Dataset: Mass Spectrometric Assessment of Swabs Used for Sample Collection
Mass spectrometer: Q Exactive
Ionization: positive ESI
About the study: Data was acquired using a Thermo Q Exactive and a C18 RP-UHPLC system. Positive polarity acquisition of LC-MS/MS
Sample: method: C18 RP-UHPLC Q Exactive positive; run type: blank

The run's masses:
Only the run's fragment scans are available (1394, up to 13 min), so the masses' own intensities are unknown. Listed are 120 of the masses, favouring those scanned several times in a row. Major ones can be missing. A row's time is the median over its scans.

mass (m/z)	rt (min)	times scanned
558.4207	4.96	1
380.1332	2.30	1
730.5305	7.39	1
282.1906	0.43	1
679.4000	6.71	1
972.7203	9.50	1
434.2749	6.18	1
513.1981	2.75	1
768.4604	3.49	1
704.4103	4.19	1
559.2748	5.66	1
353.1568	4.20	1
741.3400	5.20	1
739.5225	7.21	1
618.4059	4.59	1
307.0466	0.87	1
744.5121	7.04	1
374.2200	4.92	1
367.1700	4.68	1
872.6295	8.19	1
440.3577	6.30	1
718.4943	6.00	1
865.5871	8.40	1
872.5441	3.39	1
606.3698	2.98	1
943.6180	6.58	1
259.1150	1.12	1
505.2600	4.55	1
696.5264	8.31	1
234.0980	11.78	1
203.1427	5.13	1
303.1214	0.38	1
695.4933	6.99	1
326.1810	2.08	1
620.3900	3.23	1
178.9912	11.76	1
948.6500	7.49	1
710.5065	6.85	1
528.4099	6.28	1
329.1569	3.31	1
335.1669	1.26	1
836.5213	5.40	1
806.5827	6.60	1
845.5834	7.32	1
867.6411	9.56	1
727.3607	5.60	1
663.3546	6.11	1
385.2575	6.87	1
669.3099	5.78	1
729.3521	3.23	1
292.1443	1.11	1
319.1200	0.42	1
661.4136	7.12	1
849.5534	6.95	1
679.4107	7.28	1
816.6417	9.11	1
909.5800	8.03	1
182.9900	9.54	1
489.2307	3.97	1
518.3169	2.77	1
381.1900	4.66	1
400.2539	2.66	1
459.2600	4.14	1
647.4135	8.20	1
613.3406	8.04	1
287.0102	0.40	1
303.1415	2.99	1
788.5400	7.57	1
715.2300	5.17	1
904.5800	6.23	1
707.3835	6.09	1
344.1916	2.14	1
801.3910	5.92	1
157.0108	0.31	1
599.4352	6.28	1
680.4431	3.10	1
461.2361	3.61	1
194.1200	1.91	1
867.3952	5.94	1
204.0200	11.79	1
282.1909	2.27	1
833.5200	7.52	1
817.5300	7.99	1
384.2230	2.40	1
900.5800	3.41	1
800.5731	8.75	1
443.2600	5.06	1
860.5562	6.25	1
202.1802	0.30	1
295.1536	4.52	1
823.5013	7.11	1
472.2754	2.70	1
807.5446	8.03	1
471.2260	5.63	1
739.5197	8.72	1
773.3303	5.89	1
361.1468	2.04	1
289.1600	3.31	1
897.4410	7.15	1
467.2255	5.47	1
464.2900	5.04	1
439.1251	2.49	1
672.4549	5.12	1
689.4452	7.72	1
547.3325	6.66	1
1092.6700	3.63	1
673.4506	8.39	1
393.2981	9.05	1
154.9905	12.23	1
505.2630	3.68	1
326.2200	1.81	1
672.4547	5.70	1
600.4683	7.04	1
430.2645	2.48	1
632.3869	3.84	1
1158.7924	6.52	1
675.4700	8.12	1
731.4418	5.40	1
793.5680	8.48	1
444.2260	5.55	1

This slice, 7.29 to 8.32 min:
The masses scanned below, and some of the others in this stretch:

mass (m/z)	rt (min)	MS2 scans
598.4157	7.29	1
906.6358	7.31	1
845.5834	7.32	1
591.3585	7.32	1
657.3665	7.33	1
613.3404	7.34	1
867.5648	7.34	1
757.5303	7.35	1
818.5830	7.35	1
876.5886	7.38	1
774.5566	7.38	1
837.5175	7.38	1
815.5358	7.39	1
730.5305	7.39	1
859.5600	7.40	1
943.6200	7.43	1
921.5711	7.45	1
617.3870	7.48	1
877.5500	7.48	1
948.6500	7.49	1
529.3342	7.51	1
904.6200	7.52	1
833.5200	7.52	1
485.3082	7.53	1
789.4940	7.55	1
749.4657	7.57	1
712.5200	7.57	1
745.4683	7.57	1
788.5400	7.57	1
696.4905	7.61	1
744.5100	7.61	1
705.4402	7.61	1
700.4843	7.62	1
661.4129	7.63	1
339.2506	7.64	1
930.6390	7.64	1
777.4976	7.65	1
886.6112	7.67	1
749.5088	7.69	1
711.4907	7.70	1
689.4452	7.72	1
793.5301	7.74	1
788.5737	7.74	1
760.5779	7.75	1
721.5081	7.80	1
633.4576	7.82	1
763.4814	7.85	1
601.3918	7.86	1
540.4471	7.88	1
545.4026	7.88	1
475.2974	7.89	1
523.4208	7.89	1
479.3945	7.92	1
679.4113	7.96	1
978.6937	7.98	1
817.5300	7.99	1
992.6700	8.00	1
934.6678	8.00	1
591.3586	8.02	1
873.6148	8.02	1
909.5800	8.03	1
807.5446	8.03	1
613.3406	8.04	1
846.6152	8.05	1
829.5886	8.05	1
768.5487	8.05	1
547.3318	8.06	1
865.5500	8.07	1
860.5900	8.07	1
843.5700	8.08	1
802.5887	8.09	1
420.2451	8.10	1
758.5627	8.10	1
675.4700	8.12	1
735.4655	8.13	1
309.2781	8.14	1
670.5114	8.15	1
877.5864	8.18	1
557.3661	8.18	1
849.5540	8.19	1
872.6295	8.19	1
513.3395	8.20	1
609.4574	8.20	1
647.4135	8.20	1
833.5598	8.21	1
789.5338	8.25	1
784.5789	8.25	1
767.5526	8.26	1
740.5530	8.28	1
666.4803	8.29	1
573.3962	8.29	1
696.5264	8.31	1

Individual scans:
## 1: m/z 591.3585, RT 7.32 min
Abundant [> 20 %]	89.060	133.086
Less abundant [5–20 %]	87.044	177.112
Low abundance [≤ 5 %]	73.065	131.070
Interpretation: Level 2: HO-PEG13-OH | C26H54O14 | [M+H]+ | C(COCCOCCOCCOCCOCCOCCOCCO)OCCOCCOCCOCCOCCO.
Peak formulas, by exact mass:
- 87.044 = C4H7O2+
- 89.060 = C4H9O2+ from *CCOCCO
- 131.070 = C6H11O3+

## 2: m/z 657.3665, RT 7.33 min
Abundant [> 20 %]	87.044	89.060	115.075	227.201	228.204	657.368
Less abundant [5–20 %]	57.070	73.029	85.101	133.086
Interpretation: Likely HO-PEG14-OH, OCCOCCOCCOCCOCCOCCOCCOCCOCCOCCOCCOCCOCCOCCO (C28H58O15, [M+Na]+). This ion alone may not settle the call.
Peak formulas, by exact mass:
- 57.070 = C4H9+
- 73.029 = C3H5O2+
- 85.101 = C6H13+
- 87.044 = C4H7O2+
- 89.060 = C4H9O2+ from *CCOCCO
- 115.075 = C6H11O2+
- 227.201 = C14H27O2+
- 657.368 = precursor

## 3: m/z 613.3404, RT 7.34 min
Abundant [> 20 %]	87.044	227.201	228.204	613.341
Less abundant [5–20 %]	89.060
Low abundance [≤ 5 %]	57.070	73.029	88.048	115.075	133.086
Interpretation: Appears at about the same time as scan 1, and the two masses fit one molecule, C26H54O14, as [M+H]+ there and [M+Na]+ here. Best structure, with high confidence: HO-PEG13-OH, OCCOCCOCCOCCOCCOCCOCCOCCOCCOCCOCCOCCOCCO (C26H54O14, [M+Na]+). This ion alone may not settle the call.
Peak formulas, by exact mass:
- 87.044 = C4H7O2+
- 89.060 = C4H9O2+ from *CCOCCO
- 115.075 = C6H11O2+
- 227.201 = C14H27O2+
- 613.341 = precursor

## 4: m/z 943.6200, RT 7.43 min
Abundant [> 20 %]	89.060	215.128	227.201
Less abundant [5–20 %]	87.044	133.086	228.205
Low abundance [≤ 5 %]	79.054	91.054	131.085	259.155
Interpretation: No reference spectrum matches. No confident formula. By mass alone: 89.060 C4H9O2+, 87.044 C4H7O2+. Commonly read as 89.060 (polyethylene glycol unit), though other structures fit.

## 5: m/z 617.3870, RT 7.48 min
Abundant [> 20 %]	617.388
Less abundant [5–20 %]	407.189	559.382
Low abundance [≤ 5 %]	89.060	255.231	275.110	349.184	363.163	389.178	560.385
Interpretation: C30H58NaO11+; most likely C30H58O11 as [M+Na]+. No structure assigned.
Candidates for C30H58O11 [M+Na]+, with the chance of each:
- 22% CCCCCCCCCCCCCC(=O)OCCOCCOCCOCCOCCOCCOCCOCC(=O)O (in silico)
- 78% none of these
Peak formulas, by exact mass:
- 89.060 = C4H9O2+
- 275.110 = C10H20NaO7+
- 349.184 = C14H30NaO8+
- 363.163 = C14H28NaO9+
- 389.178 = C16H30NaO9+
- 407.189 = C16H32NaO10+
- 559.382 = C28H56NaO9+
- 617.388 = precursor

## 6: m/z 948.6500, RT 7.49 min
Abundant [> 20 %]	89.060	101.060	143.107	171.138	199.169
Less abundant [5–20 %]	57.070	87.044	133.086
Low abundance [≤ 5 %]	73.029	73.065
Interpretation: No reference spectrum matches. No confident formula. By mass alone: 171.138 C10H19O2+, 143.107 C8H15O2+, 101.060 C5H9O2+, 89.060 C4H9O2+, 87.044 C4H7O2+, 57.070 C4H9+. Commonly read as 89.060 (polyethylene glycol unit), though other structures fit.

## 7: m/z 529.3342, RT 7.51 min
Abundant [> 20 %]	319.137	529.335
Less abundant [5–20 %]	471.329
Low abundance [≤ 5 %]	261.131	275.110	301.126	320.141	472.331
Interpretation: C26H50NaO9+; most likely C26H50O9 as [M+Na]+. No structure assigned.
Candidates for C26H50O9 [M+Na]+, with the chance of each:
- 21% CCCCCCCCCCCCCC(=O)OCCOCCOCCOCCOCCOCC(=O)O (in silico)
- 79% none of these
Peak formulas, by exact mass:
- 261.131 = C10H22NaO6+
- 275.110 = C10H20NaO7+
- 319.137 = C12H24NaO8+
- 471.329 = C24H48NaO7+
- 529.335 = precursor

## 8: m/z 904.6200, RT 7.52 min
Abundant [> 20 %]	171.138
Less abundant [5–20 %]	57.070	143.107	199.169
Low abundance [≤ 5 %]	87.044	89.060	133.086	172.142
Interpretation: C44H90NO17+; most likely C44H86O17 as [M+NH4]+. No structure assigned.
Peak formulas, by exact mass:
- 57.070 = C4H9+
- 89.060 = C4H9O2+
- 143.107 = C8H15O2+
- 171.138 = C10H19O2+
- 199.169 = C12H23O2+

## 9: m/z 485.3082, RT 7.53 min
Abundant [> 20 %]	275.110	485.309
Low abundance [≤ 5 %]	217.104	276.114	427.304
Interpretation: C24H46NaO8+; most likely C24H46O8 as [M+Na]+. No structure assigned. Class: Carboxylic acids and derivatives.
Candidates for C24H46O8 [M+Na]+, with the chance of each:
- 21% CCCCCCCCCCCCCC(=O)OCCOCCOCCOCCOCC(=O)O (in silico)
- 79% none of these
Peak formulas, by exact mass:
- 275.110 = C10H20NaO7+
- 427.304 = C22H44NaO6+
- 485.309 = precursor

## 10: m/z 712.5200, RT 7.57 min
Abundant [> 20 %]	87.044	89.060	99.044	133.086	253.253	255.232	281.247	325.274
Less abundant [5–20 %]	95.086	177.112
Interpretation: Tentative composition C36H74NO12+. This ion alone may not settle the call.
Peak formulas, by exact mass:
- 87.044 = C4H7O2+
- 89.060 = C4H9O2+
- 95.086 = C7H11+
- 99.044 = C5H7O2+
- 253.253 = C17H33O+
- 255.232 = C16H31O2+
- 281.247 = C18H33O2+
- 325.274 = C20H37O3+

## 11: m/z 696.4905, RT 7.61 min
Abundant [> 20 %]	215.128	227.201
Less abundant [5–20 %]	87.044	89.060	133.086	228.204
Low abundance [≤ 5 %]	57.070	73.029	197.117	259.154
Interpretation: C35H70NO12+; most likely C35H66O12 as [M+NH4]+. No structure assigned.
Candidates for C35H66O12 [M+NH4]+, with the chance of each:
- 14% CCCCCCCCCCCC(=O)OCCOCCOCCOCCOCCOCCOCCOC(=O)CCCCCCCC(=O)O (in silico)
- 4% C#CCOCCOCCOCCOCCOCCOCCOCCOCCOCCOCCOC(=O)CCCCCCCCCCC
- 82% none of these
Peak formulas, by exact mass:
- 73.029 = C3H5O2+
- 87.044 = C4H7O2+
- 89.060 = C4H9O2+
- 215.128 = C11H19O4+
- 227.201 = C14H27O2+
- 259.154 = C13H23O5+

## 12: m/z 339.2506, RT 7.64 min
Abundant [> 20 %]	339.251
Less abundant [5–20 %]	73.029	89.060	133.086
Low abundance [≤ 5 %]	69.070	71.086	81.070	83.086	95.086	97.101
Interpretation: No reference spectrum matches. Ranked ion formulas (unconfirmed): C18H36NaO4+ 0.21. By mass alone: 97.101 C7H13+, 95.086 C7H11+, 89.060 C4H9O2+, 83.086 C6H11+, 81.070 C6H9+, 73.029 C3H5O2+, 71.086 C5H11+, 69.070 C5H9+. Commonly read as 89.060 (polyethylene glycol unit), though other structures fit.

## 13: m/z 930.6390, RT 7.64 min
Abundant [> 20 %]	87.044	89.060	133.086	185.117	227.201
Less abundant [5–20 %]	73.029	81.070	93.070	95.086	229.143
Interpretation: C46H92NO17+; most likely C46H88O17 as [M+NH4]+. No structure assigned.
Candidates for C46H88O17 [M+NH4]+, with the chance of each:
- 21% CCCCCCCCCCCC(=O)OCCOCCOCCOCCOCCOCCOCCOCCOCCOCCOCCOCCOC(=O)CCCCCCCCC(=O)O (in silico)
- 79% none of these
Peak formulas, by exact mass:
- 73.029 = C3H5O2+
- 81.070 = C6H9+
- 87.044 = C4H7O2+
- 89.060 = C4H9O2+
- 93.070 = C7H9+
- 95.086 = C7H11+
- 185.117 = C10H17O3+
- 227.201 = C14H27O2+

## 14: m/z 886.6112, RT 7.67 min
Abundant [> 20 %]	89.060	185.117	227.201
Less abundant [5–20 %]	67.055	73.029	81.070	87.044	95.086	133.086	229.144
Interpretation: Tentative composition C44H88NO16+.
Candidates for C44H84O16 [M+NH4]+, with the chance of each:
- 12% CCCCCCCCCCCC(=O)OCCOCCOCCOCCOCCOCCOCCOCCOCCOCCOCCOC(=O)CCCCCCCCC(=O)O (in silico)
- 88% none of these
Peak formulas, by exact mass:
- 67.055 = C5H7+
- 73.029 = C3H5O2+
- 81.070 = C6H9+
- 87.044 = C4H7O2+
- 89.060 = C4H9O2+
- 95.086 = C7H11+
- 185.117 = C10H17O3+
- 227.201 = C14H27O2+
- 229.144 = C12H21O4+

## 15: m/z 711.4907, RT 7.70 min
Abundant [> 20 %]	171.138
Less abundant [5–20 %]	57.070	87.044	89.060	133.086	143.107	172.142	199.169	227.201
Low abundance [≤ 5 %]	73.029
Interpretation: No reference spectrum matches. Ranked ion formulas (unconfirmed): C37H67N4O9+ 0.17. By mass alone: 171.138 C10H19O2+, 143.107 C8H15O2+, 89.060 C4H9O2+, 87.044 C4H7O2+, 57.070 C4H9+. Commonly read as 89.060 (polyethylene glycol unit), though other structures fit.

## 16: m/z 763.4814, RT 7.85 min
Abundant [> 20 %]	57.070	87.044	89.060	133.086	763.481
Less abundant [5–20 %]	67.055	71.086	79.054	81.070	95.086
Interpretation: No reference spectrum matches. No confident formula. By mass alone: 95.086 C7H11+, 89.060 C4H9O2+, 87.044 C4H7O2+, 81.070 C6H9+, 79.054 C6H7+, 71.086 C5H11+, 67.055 C5H7+, 57.070 C4H9+. Commonly read as 89.060 (polyethylene glycol unit), though other structures fit.

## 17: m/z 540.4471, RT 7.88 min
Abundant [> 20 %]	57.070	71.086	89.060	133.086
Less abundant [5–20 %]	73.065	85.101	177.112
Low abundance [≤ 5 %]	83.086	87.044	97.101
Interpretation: [M+NH4]+ of C28H58O8; a weak lead is CCCCCCCCCCCCCCOCCOCCOCCOCCOCCOCCOCCO or something close to it.
Candidates for C28H58O8 [M+NH4]+, with the chance of each:
- 30% CCCCCCCCCCCCCCOCCOCCOCCOCCOCCOCCOCCO
- 70% none of these
Peak formulas, by exact mass:
- 57.070 = C4H9+
- 71.086 = C5H11+
- 73.065 = C4H9O+
- 83.086 = C6H11+
- 85.101 = C6H13+
- 87.044 = C4H7O2+
- 97.101 = C7H13+

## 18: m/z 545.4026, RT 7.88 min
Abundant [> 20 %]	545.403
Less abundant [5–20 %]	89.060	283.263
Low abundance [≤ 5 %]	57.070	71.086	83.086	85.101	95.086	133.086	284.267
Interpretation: Comes out with scan 17, and together they fit one molecule, C28H58O8, as [M+NH4]+ there and [M+Na]+ here. That would make the ion C28H58NaO8+.
Peak formulas, by exact mass:
- 57.070 = C4H9+
- 71.086 = C5H11+
- 83.086 = C6H11+
- 85.101 = C6H13+
- 95.086 = C7H11+
- 283.263 = C18H35O2+
- 545.403 = precursor

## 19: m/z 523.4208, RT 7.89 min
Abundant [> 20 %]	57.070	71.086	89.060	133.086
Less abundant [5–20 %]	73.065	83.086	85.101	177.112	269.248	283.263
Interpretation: Appears at about the same time as scan 17, and together they fit one molecule, C28H58O8, as [M+NH4]+ there and [M+H]+ here. The ion is then C28H59O8+.
Candidates for C28H58O8 [M+H]+, with the chance of each:
- 48% CCCCCCCCCCCCCCOCCOCCOCCOCCOCCOCCOCCO
- 3% CCCCCCCCCCCC(C)COCCOCCOCCOCCOCCOCCOCCO (in silico)
- 49% none of these
Peak formulas, by exact mass:
- 57.070 = C4H9+
- 71.086 = C5H11+
- 73.065 = C4H9O+
- 83.086 = C6H11+
- 85.101 = C6H13+
- 269.248 = C17H33O2+
- 283.263 = C18H35O2+

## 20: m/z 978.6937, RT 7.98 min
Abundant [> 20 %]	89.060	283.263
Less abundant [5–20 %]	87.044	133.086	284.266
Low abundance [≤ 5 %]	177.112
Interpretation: C48H100NO18+; most likely C48H96O18 as [M+NH4]+. No structure assigned.
Candidates for C48H96O18 [M+NH4]+, with the chance of each:
- 22% CCCCCCCCCCCCCCCC(=O)OCCOCCOCCOCCOCCOCCOCCOCCOCCOCCOCCOCCOCCOCCOCCOCCO (in silico)
- 78% none of these
Peak formulas, by exact mass:
- 87.044 = C4H7O2+
- 89.060 = C4H9O2+
- 283.263 = C18H35O2+

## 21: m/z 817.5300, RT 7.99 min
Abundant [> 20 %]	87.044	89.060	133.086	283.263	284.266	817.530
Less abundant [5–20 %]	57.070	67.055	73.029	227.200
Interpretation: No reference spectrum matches. No confident formula. By mass alone: 89.060 C4H9O2+, 87.044 C4H7O2+, 73.029 C3H5O2+, 67.055 C5H7+, 57.070 C4H9+. Commonly read as 89.060 (polyethylene glycol unit), though other structures fit.

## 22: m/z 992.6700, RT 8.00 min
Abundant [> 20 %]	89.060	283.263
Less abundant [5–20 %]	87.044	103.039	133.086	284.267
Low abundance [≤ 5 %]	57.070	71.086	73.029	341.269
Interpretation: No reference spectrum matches. No confident formula. By mass alone: 103.039 C4H7O3+, 89.060 C4H9O2+, 87.044 C4H7O2+. Commonly read as 89.060 (polyethylene glycol unit), though other structures fit.

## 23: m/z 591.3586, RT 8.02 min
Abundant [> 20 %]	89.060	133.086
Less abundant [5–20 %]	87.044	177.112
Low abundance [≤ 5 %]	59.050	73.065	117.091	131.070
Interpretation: [M+H]+, C26H54O14, OCCOCCOCCOCCOCCOCCOCCOCCOCCOCCOCCOCCOCCO, HO-PEG13-OH [level 2] Regioisomers cannot be ruled out by MS2.
Peak formulas, by exact mass:
- 87.044 = C4H7O2+
- 89.060 = C4H9O2+ from *CCOCCO
- 117.091 = C6H13O2+
- 131.070 = C6H11O3+

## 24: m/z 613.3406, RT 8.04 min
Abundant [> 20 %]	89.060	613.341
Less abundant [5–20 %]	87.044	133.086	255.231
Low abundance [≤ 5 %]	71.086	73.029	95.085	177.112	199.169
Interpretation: Elutes with scan 23, and the two masses fit one molecule, C26H54O14, as [M+H]+ there and [M+Na]+ here. Best structure, with high confidence: HO-PEG13-OH, OCCOCCOCCOCCOCCOCCOCCOCCOCCOCCOCCOCCOCCO (C26H54O14, [M+Na]+). This ion alone may not settle the call.
Peak formulas, by exact mass:
- 71.086 = C5H11+
- 73.029 = C3H5O2+
- 87.044 = C4H7O2+
- 89.060 = C4H9O2+ from *CCOCCO
- 95.085 = C7H11+
- 199.169 = C12H23O2+
- 255.231 = C16H31O2+
- 613.341 = precursor

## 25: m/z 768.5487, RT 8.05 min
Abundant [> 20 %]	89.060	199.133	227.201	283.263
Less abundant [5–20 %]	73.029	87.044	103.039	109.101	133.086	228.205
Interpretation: C39H78NO13+; most likely C39H74O13 as [M+NH4]+. No structure assigned.
Peak formulas, by exact mass:
- 73.029 = C3H5O2+
- 87.044 = C4H7O2+
- 89.060 = C4H9O2+
- 103.039 = C4H7O3+
- 109.101 = C8H13+
- 199.133 = C11H19O3+
- 227.201 = C14H27O2+
- 283.263 = C18H35O2+

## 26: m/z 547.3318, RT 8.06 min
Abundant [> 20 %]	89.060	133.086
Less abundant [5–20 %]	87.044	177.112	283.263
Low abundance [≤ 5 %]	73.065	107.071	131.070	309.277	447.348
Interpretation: [M+H]+ of C24H50O13; probably dodecaethylene glycol, OCCOCCOCCOCCOCCOCCOCCOCCOCCOCCOCCOCCO or a near isomer. Class: Organooxygen compounds.
Candidates for C24H50O13 [M+H]+, with the chance of each:
- 42% dodecaethylene glycol, OCCOCCOCCOCCOCCOCCOCCOCCOCCOCCOCCOCCO
- 58% none of these
Peak formulas, by exact mass:
- 87.044 = C4H7O2+
- 89.060 = C4H9O2+
- 283.263 = C18H35O2+

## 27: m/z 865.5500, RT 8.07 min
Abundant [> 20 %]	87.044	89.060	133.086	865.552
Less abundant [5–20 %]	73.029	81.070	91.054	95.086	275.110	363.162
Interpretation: C42H82NaO16+; most likely C42H82O16 as [M+Na]+. No structure assigned. Class: Carboxylic acids and derivatives. This ion alone may not settle the call.
Peak formulas, by exact mass:
- 73.029 = C3H5O2+
- 81.070 = C6H9+
- 87.044 = C4H7O2+
- 89.060 = C4H9O2+
- 91.054 = C7H7+
- 95.086 = C7H11+
- 275.110 = C10H20NaO7+
- 363.162 = C14H28NaO9+
- 865.552 = precursor

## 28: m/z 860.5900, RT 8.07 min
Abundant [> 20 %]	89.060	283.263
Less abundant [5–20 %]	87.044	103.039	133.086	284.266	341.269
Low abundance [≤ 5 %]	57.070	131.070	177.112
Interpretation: C42H86NO16+; most likely C42H82O16 as [M+NH4]+. No structure assigned. Class: Carboxylic acids and derivatives.
Peak formulas, by exact mass:
- 87.044 = C4H7O2+
- 89.060 = C4H9O2+
- 103.039 = C4H7O3+
- 283.263 = C18H35O2+
- 341.269 = C20H37O4+

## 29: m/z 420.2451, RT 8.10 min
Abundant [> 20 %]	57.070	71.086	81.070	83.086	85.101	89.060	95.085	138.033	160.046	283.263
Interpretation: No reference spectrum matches. No confident formula. By mass alone: 95.085 C7H11+, 89.060 C4H9O2+, 85.101 C6H13+, 83.086 C6H11+, 81.070 C6H9+, 71.086 C5H11+, 57.070 C4H9+. Commonly read as 89.060 (polyethylene glycol unit), though other structures fit.

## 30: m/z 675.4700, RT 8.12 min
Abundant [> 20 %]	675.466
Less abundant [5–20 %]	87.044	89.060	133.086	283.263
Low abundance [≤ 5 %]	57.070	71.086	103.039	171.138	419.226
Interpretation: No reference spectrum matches. Ranked ion formulas (unconfirmed): C36H67O11+ 0.22. By mass alone: 171.138 C10H19O2+, 103.039 C4H7O3+, 89.060 C4H9O2+, 87.044 C4H7O2+, 71.086 C5H11+, 57.070 C4H9+. Commonly read as 89.060 (polyethylene glycol unit), though other structures fit.

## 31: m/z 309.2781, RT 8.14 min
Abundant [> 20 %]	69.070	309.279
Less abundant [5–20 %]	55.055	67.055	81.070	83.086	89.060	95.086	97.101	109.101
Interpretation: Ion formula C20H37O2+; adduct and structure open.
Peak formulas, by exact mass:
- 55.055 = C4H7+
- 67.055 = C5H7+
- 69.070 = C5H9+
- 81.070 = C6H9+
- 83.086 = C6H11+
- 95.086 = C7H11+
- 97.101 = C7H13+
- 109.101 = C8H13+
- 309.279 = precursor

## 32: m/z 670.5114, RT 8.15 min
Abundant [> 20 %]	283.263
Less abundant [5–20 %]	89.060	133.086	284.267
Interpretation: [M+NH4]+ of C34H68O11; probably CCCCCCCCCCCCCCCC(=O)OCCOCCOCCOCCOCCOCCOCCOCCOCCO or a near isomer. Class: Fatty Acyls.
Peak formulas, by exact mass:
- 89.060 = C4H9O2+
- 283.263 = C18H35O2+

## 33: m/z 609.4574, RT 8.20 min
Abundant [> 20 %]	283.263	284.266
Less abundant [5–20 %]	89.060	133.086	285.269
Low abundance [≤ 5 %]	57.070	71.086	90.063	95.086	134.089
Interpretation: Ion formula C32H65O10+; adduct and structure open. Much of the strong signal is not assigned to this ion.

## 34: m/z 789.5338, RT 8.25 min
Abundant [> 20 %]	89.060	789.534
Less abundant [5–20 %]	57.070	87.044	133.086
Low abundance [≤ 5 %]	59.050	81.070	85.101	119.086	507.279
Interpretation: C40H78NaO13+; most likely C40H78O13 as [M+Na]+. No structure assigned. This ion alone may not settle the call.
Peak formulas, by exact mass:
- 57.070 = C4H9+
- 59.050 = C3H7O+
- 81.070 = C6H9+
- 85.101 = C6H13+
- 87.044 = C4H7O2+
- 89.060 = C4H9O2+
- 119.086 = C9H11+
- 789.534 = precursor

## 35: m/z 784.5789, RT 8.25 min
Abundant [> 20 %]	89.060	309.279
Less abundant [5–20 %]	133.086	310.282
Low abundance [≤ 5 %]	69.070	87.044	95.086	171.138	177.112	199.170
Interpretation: Elutes with scan 34, and together they fit one molecule, C40H78O13, as [M+Na]+ there and [M+NH4]+ here. That would make the ion C40H82NO13+.
Candidates for C40H78O13 [M+NH4]+, with the chance of each:
- 20% CCCCCCCCC=CCCCCCCCC(=O)OCCOCCOCCOCCOCCOCCOCCOCCOCCOCCOCCO (in silico)
- 80% none of these
Peak formulas, by exact mass:
- 89.060 = C4H9O2+
- 95.086 = C7H11+
- 171.138 = C10H19O2+
- 199.170 = C12H23O2+
- 309.279 = C20H37O2+

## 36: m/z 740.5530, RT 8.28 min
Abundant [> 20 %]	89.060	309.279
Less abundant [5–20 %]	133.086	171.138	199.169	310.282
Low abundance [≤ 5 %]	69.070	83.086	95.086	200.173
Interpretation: C38H78NO12+; most likely C38H74O12 as [M+NH4]+. No structure assigned.
Candidates for C38H74O12 [M+NH4]+, with the chance of each:
- 22% CCCCCCCCC=CCCCCCCCC(=O)OCCOCCOCCOCCOCCOCCOCCOCCOCCOCCO (in silico)
- 78% none of these
Peak formulas, by exact mass:
- 89.060 = C4H9O2+
- 171.138 = C10H19O2+
- 199.169 = C12H23O2+
- 309.279 = C20H37O2+

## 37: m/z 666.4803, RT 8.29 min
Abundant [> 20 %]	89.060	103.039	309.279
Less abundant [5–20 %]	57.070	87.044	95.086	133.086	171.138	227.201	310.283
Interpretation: C34H68NO11+; most likely C34H64O11 as [M+NH4]+. No structure assigned.
Candidates for C34H64O11 [M+NH4]+, with the chance of each:
- 10% CCCCCCCCC=CCCCCCCCC(=O)OCCOCCOCCOCCOCCOCCOCCOCC(=O)O (in silico)
- 5% CCCCCCCCC=CCCCCCCCC(=O)OCCOCCOCC(OCCO)C1OCC(OCCO)C1OCCO
- 5% CCCCCCCCC=CCCCCCCCC(=O)OCCOCC(OCCO)C1OCC(OCCOCCO)C1OCCO
- 80% none of these
Peak formulas, by exact mass:
- 57.070 = C4H9+
- 87.044 = C4H7O2+
- 89.060 = C4H9O2+
- 95.086 = C7H11+
- 103.039 = C4H7O3+
- 171.138 = C10H19O2+
- 227.201 = C14H27O2+
- 309.279 = C20H37O2+

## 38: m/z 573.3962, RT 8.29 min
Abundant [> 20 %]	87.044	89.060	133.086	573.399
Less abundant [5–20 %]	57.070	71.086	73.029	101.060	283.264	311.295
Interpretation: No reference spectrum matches. Ranked ion formulas (unconfirmed): C29H58NaO9+ 0.11. By mass alone: 101.060 C5H9O2+, 89.060 C4H9O2+, 87.044 C4H7O2+, 73.029 C3H5O2+, 71.086 C5H11+, 57.070 C4H9+. Commonly read as 89.060 (polyethylene glycol unit), though other structures fit.

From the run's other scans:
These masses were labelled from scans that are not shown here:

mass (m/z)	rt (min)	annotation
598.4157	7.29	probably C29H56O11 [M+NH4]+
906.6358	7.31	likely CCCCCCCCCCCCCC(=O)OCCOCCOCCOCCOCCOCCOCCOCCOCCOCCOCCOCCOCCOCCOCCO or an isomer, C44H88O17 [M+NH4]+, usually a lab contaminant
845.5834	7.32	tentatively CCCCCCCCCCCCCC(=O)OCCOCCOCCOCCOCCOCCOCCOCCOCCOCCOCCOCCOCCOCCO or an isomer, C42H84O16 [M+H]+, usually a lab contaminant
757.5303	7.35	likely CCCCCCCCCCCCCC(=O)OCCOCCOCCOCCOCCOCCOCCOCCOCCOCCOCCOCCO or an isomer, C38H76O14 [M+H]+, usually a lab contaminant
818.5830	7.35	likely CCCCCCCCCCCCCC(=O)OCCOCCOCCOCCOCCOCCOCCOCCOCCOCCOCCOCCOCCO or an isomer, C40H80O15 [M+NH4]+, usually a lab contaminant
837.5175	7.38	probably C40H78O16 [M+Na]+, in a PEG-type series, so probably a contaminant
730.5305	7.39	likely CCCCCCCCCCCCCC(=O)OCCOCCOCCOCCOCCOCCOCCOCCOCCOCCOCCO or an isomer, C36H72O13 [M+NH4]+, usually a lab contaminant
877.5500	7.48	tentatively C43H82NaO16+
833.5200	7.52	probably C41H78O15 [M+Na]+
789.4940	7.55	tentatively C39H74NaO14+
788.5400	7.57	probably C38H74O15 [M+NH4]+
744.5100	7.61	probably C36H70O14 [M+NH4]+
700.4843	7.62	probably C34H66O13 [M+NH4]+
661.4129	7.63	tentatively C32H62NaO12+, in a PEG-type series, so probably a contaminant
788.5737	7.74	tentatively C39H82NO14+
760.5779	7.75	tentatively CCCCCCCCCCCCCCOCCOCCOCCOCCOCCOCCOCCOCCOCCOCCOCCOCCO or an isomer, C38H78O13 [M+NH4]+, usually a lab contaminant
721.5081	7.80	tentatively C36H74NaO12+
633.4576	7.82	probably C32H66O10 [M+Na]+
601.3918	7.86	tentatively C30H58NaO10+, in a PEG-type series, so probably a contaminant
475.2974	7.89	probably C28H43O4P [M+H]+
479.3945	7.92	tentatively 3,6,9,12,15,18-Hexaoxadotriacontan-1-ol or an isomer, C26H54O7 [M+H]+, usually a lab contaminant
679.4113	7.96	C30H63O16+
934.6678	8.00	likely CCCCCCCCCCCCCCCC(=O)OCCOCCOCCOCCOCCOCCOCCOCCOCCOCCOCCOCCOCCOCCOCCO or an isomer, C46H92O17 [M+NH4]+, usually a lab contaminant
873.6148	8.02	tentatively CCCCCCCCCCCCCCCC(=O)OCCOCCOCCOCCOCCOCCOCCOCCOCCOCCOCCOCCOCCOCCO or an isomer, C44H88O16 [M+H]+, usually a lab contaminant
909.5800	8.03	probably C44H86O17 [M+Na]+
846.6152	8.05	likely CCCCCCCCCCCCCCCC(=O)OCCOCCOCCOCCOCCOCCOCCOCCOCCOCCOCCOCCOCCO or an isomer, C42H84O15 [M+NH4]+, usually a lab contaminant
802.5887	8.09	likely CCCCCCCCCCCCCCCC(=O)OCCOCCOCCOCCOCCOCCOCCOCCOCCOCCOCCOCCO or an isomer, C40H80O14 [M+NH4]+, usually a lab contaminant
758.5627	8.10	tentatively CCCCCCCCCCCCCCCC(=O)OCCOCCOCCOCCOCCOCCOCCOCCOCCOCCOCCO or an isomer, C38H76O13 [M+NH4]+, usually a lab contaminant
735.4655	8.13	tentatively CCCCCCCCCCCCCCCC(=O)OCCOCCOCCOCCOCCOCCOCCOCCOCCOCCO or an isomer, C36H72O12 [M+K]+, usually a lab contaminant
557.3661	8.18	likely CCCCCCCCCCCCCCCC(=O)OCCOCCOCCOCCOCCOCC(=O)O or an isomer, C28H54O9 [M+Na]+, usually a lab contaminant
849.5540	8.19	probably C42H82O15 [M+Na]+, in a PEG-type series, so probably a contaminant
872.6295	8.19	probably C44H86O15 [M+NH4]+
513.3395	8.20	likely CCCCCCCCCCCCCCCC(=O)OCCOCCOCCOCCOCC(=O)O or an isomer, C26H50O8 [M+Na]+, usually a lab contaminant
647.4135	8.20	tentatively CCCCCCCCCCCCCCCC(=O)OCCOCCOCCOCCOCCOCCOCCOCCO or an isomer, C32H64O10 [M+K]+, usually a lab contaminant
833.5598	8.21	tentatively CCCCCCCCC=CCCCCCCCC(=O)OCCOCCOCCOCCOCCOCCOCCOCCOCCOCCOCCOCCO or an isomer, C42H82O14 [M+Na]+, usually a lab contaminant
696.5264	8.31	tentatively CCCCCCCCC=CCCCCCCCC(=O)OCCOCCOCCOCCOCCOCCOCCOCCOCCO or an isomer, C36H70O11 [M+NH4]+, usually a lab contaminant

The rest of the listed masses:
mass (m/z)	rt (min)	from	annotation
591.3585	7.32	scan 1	putatively HO-PEG13-OH, C26H54O14 [M+H]+, usually a lab contaminant
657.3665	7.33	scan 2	likely HO-PEG14-OH, C28H58O15 [M+Na]+, usually a lab contaminant
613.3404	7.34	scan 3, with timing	probably [M+Na]+ of the molecule that gives 591.3585 (putatively HO-PEG13-OH), usually a lab contaminant
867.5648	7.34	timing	probably [M+Na]+ of the molecule that gives 845.5834 (C42H84O16), usually a lab contaminant
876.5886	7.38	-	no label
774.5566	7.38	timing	probably [M+NH4]+ of the molecule that gives 757.5303 (C38H76O14), usually a lab contaminant
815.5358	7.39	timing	probably [M+H]+ of the molecule that gives 837.5175 (C40H78O16), in a PEG-type series, so probably a contaminant
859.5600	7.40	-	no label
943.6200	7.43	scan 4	no label
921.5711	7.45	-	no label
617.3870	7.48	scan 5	probably C30H58O11 [M+Na]+, in a PEG-type series, so probably a contaminant
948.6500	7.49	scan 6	no label
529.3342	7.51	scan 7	probably C26H50O9 [M+Na]+
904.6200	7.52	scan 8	probably C44H86O17 [M+NH4]+
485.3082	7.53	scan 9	probably C24H46O8 [M+Na]+
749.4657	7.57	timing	probably [M+Na]+ of the molecule that gives 744.5100 (C36H70O14)
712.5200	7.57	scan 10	tentatively C36H74NO12+
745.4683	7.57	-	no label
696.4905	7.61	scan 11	probably C35H66O12 [M+NH4]+
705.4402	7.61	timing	probably [M+Na]+ of the molecule that gives 700.4843 (C34H66O13)
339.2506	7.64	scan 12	no label
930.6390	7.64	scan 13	probably C46H88O17 [M+NH4]+
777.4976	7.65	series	probably an ethoxylated polymer, one of a series 44.026 Da apart in neutral mass
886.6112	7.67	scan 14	tentatively C44H88NO16+
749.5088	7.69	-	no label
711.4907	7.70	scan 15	no label
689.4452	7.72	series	probably an ethoxylated polymer, one of a series 44.026 Da apart in neutral mass
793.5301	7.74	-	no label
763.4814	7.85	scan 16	no label
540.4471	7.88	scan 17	tentatively CCCCCCCCCCCCCCOCCOCCOCCOCCOCCOCCOCCO or an isomer, C28H58O8 [M+NH4]+, usually a lab contaminant
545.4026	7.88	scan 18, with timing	probably [M+Na]+ of the molecule that gives 540.4471 (tentatively CCCCCCCCCCCCCCOCCOCCOCCOCCOCCOCCOCCO or an isomer), usually a lab contaminant
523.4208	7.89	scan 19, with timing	probably [M+H]+ of the molecule that gives 540.4471 (tentatively CCCCCCCCCCCCCCOCCOCCOCCOCCOCCOCCOCCO or an isomer), usually a lab contaminant
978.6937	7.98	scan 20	probably C48H96O18 [M+NH4]+, in a PEG-type series, so probably a contaminant
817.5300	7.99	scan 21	no label
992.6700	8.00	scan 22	no label
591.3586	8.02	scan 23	putatively HO-PEG13-OH, C26H54O14 [M+H]+, usually a lab contaminant
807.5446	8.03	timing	probably [M+Na]+ of the molecule that gives 802.5887 (C40H80O14), usually a lab contaminant
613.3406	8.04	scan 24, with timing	probably [M+Na]+ of the molecule that gives 591.3586 (putatively HO-PEG13-OH), usually a lab contaminant
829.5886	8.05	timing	probably [M+H]+ of the molecule that gives 846.6152 (C42H84O15), usually a lab contaminant
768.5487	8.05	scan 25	probably C39H74O13 [M+NH4]+
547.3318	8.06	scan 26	likely dodecaethylene glycol or an isomer, C24H50O13 [M+H]+, usually a lab contaminant
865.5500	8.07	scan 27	probably C42H82O16 [M+Na]+
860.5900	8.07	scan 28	probably C42H82O16 [M+NH4]+
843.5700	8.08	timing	probably [M+H]+ of the molecule that gives 865.5500 (C42H82O16)
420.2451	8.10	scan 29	no label
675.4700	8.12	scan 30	no label
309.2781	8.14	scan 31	C20H37O2+
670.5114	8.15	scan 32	likely CCCCCCCCCCCCCCCC(=O)OCCOCCOCCOCCOCCOCCOCCOCCOCCO or an isomer, C34H68O11 [M+NH4]+, usually a lab contaminant
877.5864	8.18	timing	probably [M+Na]+ of the molecule that gives 872.6295 (C44H86O15)
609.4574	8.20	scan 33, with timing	probably [M+H]+ of the molecule that gives 647.4135 (C32H64O10), usually a lab contaminant
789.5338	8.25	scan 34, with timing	probably [M+Na]+ of the molecule that gives 784.5789 (C40H78O13)
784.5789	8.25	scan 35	probably C40H78O13 [M+NH4]+
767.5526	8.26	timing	probably [M+H]+ of the molecule that gives 784.5789 (C40H78O13)
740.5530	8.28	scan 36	probably C38H74O12 [M+NH4]+
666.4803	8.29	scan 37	probably C34H64O11 [M+NH4]+
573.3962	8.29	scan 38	no label

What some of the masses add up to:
- At 7.32 min, 2 masses probably come from one molecule, tentatively CCCCCCCCCCCCCC(=O)OCCOCCOCCOCCOCCOCCOCCOCCOCCOCCOCCOCCOCCOCCO or an isomer (C42H84O16), usually a lab contaminant: 845.5834 [M+H]+ and 867.5648 [M+Na]+.
- At 7.32 min, 2 masses probably come from one molecule, putatively HO-PEG13-OH (C26H54O14), usually a lab contaminant: 591.3585 [M+H]+ and 613.3404 [M+Na]+.
- At 7.35 min, 2 masses probably come from one molecule, likely CCCCCCCCCCCCCC(=O)OCCOCCOCCOCCOCCOCCOCCOCCOCCOCCOCCOCCO or an isomer (C38H76O14), usually a lab contaminant: 757.5303 [M+H]+ and 774.5566 [M+NH4]+.
- At 7.38 min, 2 masses probably come from one molecule, C40H78O16, in a PEG-type series, so probably a contaminant: 837.5175 [M+Na]+ and 815.5358 [M+H]+.
- At 7.61 min, 2 masses probably come from one molecule, C36H70O14: 744.5100 [M+NH4]+ and 749.4657 [M+Na]+.
- At 7.62 min, 2 masses probably come from one molecule, C34H66O13: 700.4843 [M+NH4]+ and 705.4402 [M+Na]+.
- At 7.88 min, 3 masses probably come from one molecule, tentatively CCCCCCCCCCCCCCOCCOCCOCCOCCOCCOCCOCCO or an isomer (C28H58O8), usually a lab contaminant: 540.4471 [M+NH4]+, 523.4208 [M+H]+ and 545.4026 [M+Na]+.
- At 8.02 min, 2 masses probably come from one molecule, putatively HO-PEG13-OH (C26H54O14), usually a lab contaminant: 591.3586 [M+H]+ and 613.3406 [M+Na]+.
- At 8.05 min, 2 masses probably come from one molecule, likely CCCCCCCCCCCCCCCC(=O)OCCOCCOCCOCCOCCOCCOCCOCCOCCOCCOCCOCCOCCO or an isomer (C42H84O15), usually a lab contaminant: 846.6152 [M+NH4]+ and 829.5886 [M+H]+.
- At 8.07 min, 2 masses probably come from one molecule, C42H82O16: 865.5500 [M+Na]+ and 843.5700 [M+H]+.
- At 8.09 min, 2 masses probably come from one molecule, likely CCCCCCCCCCCCCCCC(=O)OCCOCCOCCOCCOCCOCCOCCOCCOCCOCCOCCOCCO or an isomer (C40H80O14), usually a lab contaminant: 802.5887 [M+NH4]+ and 807.5446 [M+Na]+.
- At 8.19 min, 2 masses probably come from one molecule, C44H86O15: 872.6295 [M+NH4]+ and 877.5864 [M+Na]+.
- At 8.20 min, 2 masses probably come from one molecule, tentatively CCCCCCCCCCCCCCCC(=O)OCCOCCOCCOCCOCCOCCOCCOCCO or an isomer (C32H64O10), usually a lab contaminant: 647.4135 [M+K]+ and 609.4574 [M+H]+.
- At 8.25 min, 3 masses probably come from one molecule, C40H78O13: 784.5789 [M+NH4]+, 767.5526 [M+H]+ and 789.5338 [M+Na]+.